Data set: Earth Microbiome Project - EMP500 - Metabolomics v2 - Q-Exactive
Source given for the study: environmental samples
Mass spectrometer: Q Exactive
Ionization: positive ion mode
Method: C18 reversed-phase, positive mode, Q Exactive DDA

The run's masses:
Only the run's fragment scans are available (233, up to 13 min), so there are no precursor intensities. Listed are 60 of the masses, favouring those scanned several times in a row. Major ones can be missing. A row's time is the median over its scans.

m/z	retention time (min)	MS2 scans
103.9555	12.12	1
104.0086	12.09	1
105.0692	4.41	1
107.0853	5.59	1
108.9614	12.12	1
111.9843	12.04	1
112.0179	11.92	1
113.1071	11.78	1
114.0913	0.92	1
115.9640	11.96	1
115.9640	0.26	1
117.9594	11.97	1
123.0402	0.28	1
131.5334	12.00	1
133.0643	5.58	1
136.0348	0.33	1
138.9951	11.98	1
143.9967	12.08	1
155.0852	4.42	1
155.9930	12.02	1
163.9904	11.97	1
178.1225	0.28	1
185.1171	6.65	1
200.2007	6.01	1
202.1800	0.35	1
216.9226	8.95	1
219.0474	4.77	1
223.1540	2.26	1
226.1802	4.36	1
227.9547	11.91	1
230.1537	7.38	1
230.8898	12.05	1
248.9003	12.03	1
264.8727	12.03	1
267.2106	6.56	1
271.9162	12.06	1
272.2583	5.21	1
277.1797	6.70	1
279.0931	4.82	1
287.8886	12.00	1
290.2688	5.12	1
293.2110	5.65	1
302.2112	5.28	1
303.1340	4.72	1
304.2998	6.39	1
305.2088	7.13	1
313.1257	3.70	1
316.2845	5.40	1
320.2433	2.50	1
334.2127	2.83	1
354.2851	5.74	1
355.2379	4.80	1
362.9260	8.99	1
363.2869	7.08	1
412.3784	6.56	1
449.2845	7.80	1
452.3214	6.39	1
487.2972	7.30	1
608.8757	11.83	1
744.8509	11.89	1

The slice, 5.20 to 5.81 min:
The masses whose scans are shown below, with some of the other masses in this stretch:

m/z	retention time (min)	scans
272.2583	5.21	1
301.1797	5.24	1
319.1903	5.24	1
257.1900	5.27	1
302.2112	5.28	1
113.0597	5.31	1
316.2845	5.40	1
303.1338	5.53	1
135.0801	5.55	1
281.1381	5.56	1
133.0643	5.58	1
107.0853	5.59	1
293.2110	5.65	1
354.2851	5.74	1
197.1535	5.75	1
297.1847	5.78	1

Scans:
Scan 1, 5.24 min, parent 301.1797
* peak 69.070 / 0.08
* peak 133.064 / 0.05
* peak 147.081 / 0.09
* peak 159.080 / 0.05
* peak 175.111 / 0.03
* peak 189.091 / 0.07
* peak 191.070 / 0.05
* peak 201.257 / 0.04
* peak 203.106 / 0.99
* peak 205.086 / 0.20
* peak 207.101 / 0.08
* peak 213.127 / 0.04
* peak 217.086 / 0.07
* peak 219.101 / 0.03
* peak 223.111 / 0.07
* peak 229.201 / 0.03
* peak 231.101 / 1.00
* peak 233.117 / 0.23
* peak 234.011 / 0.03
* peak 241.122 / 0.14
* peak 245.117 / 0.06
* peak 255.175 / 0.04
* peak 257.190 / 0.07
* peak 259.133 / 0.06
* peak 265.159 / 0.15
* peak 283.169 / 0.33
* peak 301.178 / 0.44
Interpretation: Composition C19H25O3+; not identified further. Confidence 1.00.
Peaks: 301.178: precursor; 283.169: C19H23O2+ (loss of H2O); 265.159: C19H21O+ (loss of 2 H2O); 259.133: C16H19O3+ (loss of C3H6); 257.190: C18H25O+ (loss of CO2); 245.117: C15H17O3+ (loss of C4H8); 241.122: C16H17O2+ (loss of C3H8O); 233.117: C14H17O3+ (loss of C5H8); 231.101: C14H15O3+ (loss of C5H10); 223.111: C16H15O+; 217.086: C13H13O3+ (loss of C6H12); 213.127: C15H17O+ (loss of C4H8O2); 207.101: C12H15O3+ (loss of C7H10); 205.086: C12H13O3+ (loss of C7H12); 203.106: C13H15O2+ (loss of C6H10O); 191.070: C11H11O3+; 189.091: C12H13O2+; 159.080: C11H11O+; 147.081: C10H11O+; 133.064: C9H9O+; 69.070: C5H9+

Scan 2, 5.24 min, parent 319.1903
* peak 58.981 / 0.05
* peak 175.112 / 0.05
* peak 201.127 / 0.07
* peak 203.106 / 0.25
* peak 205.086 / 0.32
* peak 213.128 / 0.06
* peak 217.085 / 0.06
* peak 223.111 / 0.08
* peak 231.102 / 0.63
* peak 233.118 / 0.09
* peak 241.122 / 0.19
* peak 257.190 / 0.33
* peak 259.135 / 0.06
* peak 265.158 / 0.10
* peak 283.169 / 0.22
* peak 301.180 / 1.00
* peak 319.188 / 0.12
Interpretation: Ion C19H27O4+, likely [M+H]+ of C19H26O4; structure open. Confidence 0.96.
Peaks: 319.188: precursor; 301.180: C19H25O3+ (loss of H2O); 283.169: C19H23O2+ (loss of 2 H2O); 265.158: C19H21O+ (loss of 3 H2O); 257.190: C18H25O+ (loss of CH2O3); 241.122: C16H17O2+; 231.102: C14H15O3+ (loss of C5H12O); 223.111: C16H15O+; 217.085: C13H13O3+; 213.128: C15H17O+; 205.086: C12H13O3+; 203.106: C13H15O2+; 201.127: C14H17O+; 175.112: C12H15O+

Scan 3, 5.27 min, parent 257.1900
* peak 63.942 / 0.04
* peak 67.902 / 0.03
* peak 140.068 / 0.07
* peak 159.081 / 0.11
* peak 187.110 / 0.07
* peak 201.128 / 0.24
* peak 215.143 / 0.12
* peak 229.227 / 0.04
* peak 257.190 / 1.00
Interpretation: Composition C18H25O+; not identified further. Confidence 0.98.
Possible structures for C18H24O [M+H]+ (probability): 2,4,6-tris(2-methylprop-1-enyl)phenol, CC(C)=Cc1cc(C=C(C)C)c(O)c(C=C(C)C)c1: 0.20; Cc1cc2c(cc1C=CC=O)C(C)(C)CCC2(C)C: 0.05; C=Cc1cc(C=CC(C)C)c(O)c(CC=C(C)C)c1: 0.04; none of these: 0.71
Peaks: 257.190: precursor; 215.143: C15H19O+ (loss of C3H6); 201.128: C14H17O+ (loss of C4H8); 159.081: C11H11O+ (loss of C7H14)

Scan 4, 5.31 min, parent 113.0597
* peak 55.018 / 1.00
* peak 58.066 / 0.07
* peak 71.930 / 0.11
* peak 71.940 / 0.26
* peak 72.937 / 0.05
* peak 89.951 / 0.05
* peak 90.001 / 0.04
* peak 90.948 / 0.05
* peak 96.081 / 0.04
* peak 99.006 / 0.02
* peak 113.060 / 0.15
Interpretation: Composition C6H9O2+; not identified further. Confidence 0.99.
Peaks: 113.060: precursor; 55.018: C3H3O+ (loss of C3H6O)

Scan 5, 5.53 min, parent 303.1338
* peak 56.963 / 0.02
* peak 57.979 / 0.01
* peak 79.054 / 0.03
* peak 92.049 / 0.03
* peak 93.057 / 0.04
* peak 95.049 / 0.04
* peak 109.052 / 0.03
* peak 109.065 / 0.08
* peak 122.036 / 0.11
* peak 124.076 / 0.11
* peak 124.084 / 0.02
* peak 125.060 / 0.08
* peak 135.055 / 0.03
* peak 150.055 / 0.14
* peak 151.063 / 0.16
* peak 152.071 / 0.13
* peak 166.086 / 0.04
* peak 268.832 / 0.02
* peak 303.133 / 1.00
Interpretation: Composition C16H19N2O4+; not identified further. Confidence 0.99.
Peaks: 303.133: precursor; 166.086: C9H12NO2+; 152.071: C8H10NO2+; 151.063: C8H9NO2+•; 150.055: C8H8NO2+; 135.055: C7H7N2O+; 125.060: C7H9O2+; 124.076: C7H10NO+; 122.036: C7H6O2+•; 109.065: C7H9O+; 109.052: C6H7NO+•; 95.049: C6H7O+; 93.057: C6H7N+•; 92.049: C6H6N+; 79.054: C6H7+

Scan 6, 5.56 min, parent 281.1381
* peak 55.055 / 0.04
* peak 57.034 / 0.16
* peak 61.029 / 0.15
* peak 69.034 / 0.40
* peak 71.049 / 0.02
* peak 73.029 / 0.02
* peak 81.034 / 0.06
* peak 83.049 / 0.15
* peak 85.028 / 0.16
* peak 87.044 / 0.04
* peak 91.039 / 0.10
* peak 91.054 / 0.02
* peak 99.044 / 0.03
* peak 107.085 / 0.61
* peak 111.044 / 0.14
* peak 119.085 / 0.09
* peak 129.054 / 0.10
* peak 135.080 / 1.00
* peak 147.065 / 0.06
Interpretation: Composition C15H21O5+; not identified further. Confidence 1.00.
Possible structures for C15H22O6 [M+H-H2O]+ (probability): Cc1ccc(C2OC(CO)C(O)C(C(O)CO)O2)cc1C: 0.27; Cc1ccc(C2OCC(O)C(C(O)C(O)CO)O2)cc1C: 0.09; Cc1ccc(C2OCC(O)C(C(O)C(O)CO)O2)c(C)c1: 0.07; none of these: 0.57
Peaks: 147.065: C6H11O4+; 135.080: C9H11O+; 129.054: C6H9O3+; 119.085: C9H11+; 111.044: C6H7O2+; 107.085: C8H11+; 91.039: C3H7O3+; 85.028: C4H5O2+; 83.049: C5H7O+; 81.034: C5H5O+; 69.034: C4H5O+; 61.029: C2H5O2+; 57.034: C3H5O+

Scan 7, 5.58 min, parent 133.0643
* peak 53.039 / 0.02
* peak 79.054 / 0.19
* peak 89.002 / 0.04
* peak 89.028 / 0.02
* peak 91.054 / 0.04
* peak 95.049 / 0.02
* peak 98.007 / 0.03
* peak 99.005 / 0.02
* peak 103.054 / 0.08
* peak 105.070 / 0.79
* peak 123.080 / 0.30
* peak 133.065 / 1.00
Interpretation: Composition C9H9O+; not identified further. Confidence 1.00. Likely class: Benzene and substituted derivatives.
Peaks: 133.065: precursor; 105.070: C8H9+ (loss of CO); 103.054: C8H7+ (loss of CH2O); 91.054: C7H7+ (loss of C2H2O); 79.054: C6H7+ (loss of C3H2O)

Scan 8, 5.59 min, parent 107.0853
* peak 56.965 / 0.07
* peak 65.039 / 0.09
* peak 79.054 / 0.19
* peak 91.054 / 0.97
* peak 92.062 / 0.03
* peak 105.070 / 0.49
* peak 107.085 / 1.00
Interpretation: Composition C8H11+; not identified further. Confidence 1.00.
Peaks: 107.085: precursor; 91.054: C7H7+ (loss of CH4); 79.054: C6H7+ (loss of C2H4); 65.039: C5H5+ (loss of C3H6)

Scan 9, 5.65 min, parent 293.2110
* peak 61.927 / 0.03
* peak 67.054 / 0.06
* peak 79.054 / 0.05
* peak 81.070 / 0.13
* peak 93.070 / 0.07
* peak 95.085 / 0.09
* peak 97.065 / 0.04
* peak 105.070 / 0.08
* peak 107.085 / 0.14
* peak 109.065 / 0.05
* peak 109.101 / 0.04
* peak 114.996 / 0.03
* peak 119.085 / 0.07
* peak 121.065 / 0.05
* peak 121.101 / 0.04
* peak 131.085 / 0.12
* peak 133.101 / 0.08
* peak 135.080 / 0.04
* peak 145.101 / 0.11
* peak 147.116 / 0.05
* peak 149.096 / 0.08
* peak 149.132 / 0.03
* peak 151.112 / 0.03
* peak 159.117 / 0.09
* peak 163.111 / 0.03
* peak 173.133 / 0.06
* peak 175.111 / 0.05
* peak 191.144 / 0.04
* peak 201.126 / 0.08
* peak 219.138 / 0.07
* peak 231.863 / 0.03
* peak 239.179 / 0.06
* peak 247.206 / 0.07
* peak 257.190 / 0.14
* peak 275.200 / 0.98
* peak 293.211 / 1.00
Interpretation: Ion C18H29O3+, likely [M+H]+ of C18H28O3; structure open. Confidence 0.79. Likely class: Fatty Acyls.
Peaks: 293.211: precursor; 275.200: C18H27O2+ (loss of H2O); 257.190: C18H25O+ (loss of 2 H2O); 247.206: C17H27O+ (loss of CH2O2); 239.179: C18H23+ (loss of 3 H2O); 219.138: C14H19O2+ (loss of C4H10O); 175.111: C12H15O+; 173.133: C13H17+; 159.117: C12H15+; 149.096: C10H13O+; 147.116: C11H15+; 145.101: C11H13+; 135.080: C9H11O+; 133.101: C10H13+; 131.085: C10H11+; 121.101: C9H13+; 121.065: C8H9O+; 119.085: C9H11+; 109.065: C7H9O+; 107.085: C8H11+; 105.070: C8H9+; 95.085: C7H11+; 93.070: C7H9+; 81.070: C6H9+; 79.054: C6H7+; 67.054: C5H7+

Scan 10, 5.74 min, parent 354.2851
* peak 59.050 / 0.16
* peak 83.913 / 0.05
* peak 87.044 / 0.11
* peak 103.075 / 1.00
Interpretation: Ion C17H40NO6+, likely [M+NH4]+ of C17H36O6; structure open. Confidence 0.93. Likely class: Organooxygen compounds.
Possible structures for C17H36O6 [M+NH4]+ (probability): CCCCOCCOCCOCOCCOCCOCCCC: 0.42; none of these: 0.58
Peaks: 103.075: C5H11O2+; 87.044: C4H7O2+; 59.050: C3H7O+

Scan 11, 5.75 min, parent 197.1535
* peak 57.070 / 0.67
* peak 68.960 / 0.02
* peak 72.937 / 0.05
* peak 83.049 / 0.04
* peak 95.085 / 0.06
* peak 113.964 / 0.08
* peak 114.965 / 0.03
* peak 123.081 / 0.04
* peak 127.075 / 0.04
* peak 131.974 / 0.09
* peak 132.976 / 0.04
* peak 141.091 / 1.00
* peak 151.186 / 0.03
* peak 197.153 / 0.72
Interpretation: Ion C12H21O2+, likely [M+H]+ of C12H20O2; structure open. Confidence 0.96.
Possible structures for C12H20O2 [M+H]+ (probability): 2-tert-butyl-5,5-dimethylcyclohexane-1,3-dione, CC1(C)CC(=O)C(C(C)(C)C)C(=O)C1: 0.44; 5,5-dimethyl-3-(2-methylpropoxy)cyclohex-2-en-1-one, CC(C)COC1=CC(=O)CC(C)(C)C1: 0.06; none of these: 0.50
Peaks: 197.153: precursor; 141.091: C8H13O2+ (loss of C4H8); 127.075: C7H11O2+ (loss of C5H10); 123.081: C8H11O+ (loss of C4H10O); 95.085: C7H11+; 57.070: C4H9+

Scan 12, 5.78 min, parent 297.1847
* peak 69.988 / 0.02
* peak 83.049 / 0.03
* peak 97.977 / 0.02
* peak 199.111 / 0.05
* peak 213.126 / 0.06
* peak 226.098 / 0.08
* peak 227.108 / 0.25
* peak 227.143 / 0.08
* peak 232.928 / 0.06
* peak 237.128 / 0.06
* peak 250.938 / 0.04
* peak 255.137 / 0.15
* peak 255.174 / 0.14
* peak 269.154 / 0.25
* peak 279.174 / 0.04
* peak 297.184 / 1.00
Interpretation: Composition C20H25O2+; not identified further. Confidence 1.00.
Peaks: 297.184: precursor; 279.174: C20H23O+ (loss of H2O); 269.154: C18H21O2+ (loss of C2H4); 255.174: C18H23O+ (loss of C2H2O); 255.137: C17H19O2+ (loss of C3H6); 237.128: C17H17O+ (loss of C3H8O); 227.143: C16H19O+ (loss of C4H6O); 226.098: C15H14O2+•; 213.126: C15H17O+ (loss of C5H8O); 199.111: C14H15O+ (loss of C6H10O); 83.049: C5H7O+

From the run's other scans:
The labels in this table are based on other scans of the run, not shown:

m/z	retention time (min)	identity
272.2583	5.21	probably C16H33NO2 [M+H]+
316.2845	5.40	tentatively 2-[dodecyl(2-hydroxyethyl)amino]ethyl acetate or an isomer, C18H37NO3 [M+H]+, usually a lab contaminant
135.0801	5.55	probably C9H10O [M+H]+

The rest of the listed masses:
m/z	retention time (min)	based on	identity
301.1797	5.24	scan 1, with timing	probably [M+H-H2O]+ of the molecule that gives 319.1903 (C19H26O4)
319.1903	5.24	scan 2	probably C19H26O4 [M+H]+
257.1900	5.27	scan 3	C18H25O+
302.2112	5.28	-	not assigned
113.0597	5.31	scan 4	C6H9O2+
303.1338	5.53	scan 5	C16H19N2O4+
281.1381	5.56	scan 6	C15H21O5+
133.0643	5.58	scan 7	C9H9O+
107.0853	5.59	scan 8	C8H11+
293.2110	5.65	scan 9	probably C18H28O3 [M+H]+
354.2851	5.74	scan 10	probably C17H36O6 [M+NH4]+
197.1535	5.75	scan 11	probably C12H20O2 [M+H]+
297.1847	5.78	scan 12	C20H25O2+

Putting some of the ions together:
- At 5.24 min, 2 masses probably come from one molecule, C19H26O4: 319.1903 [M+H]+ and 301.1797 [M+H-H2O]+.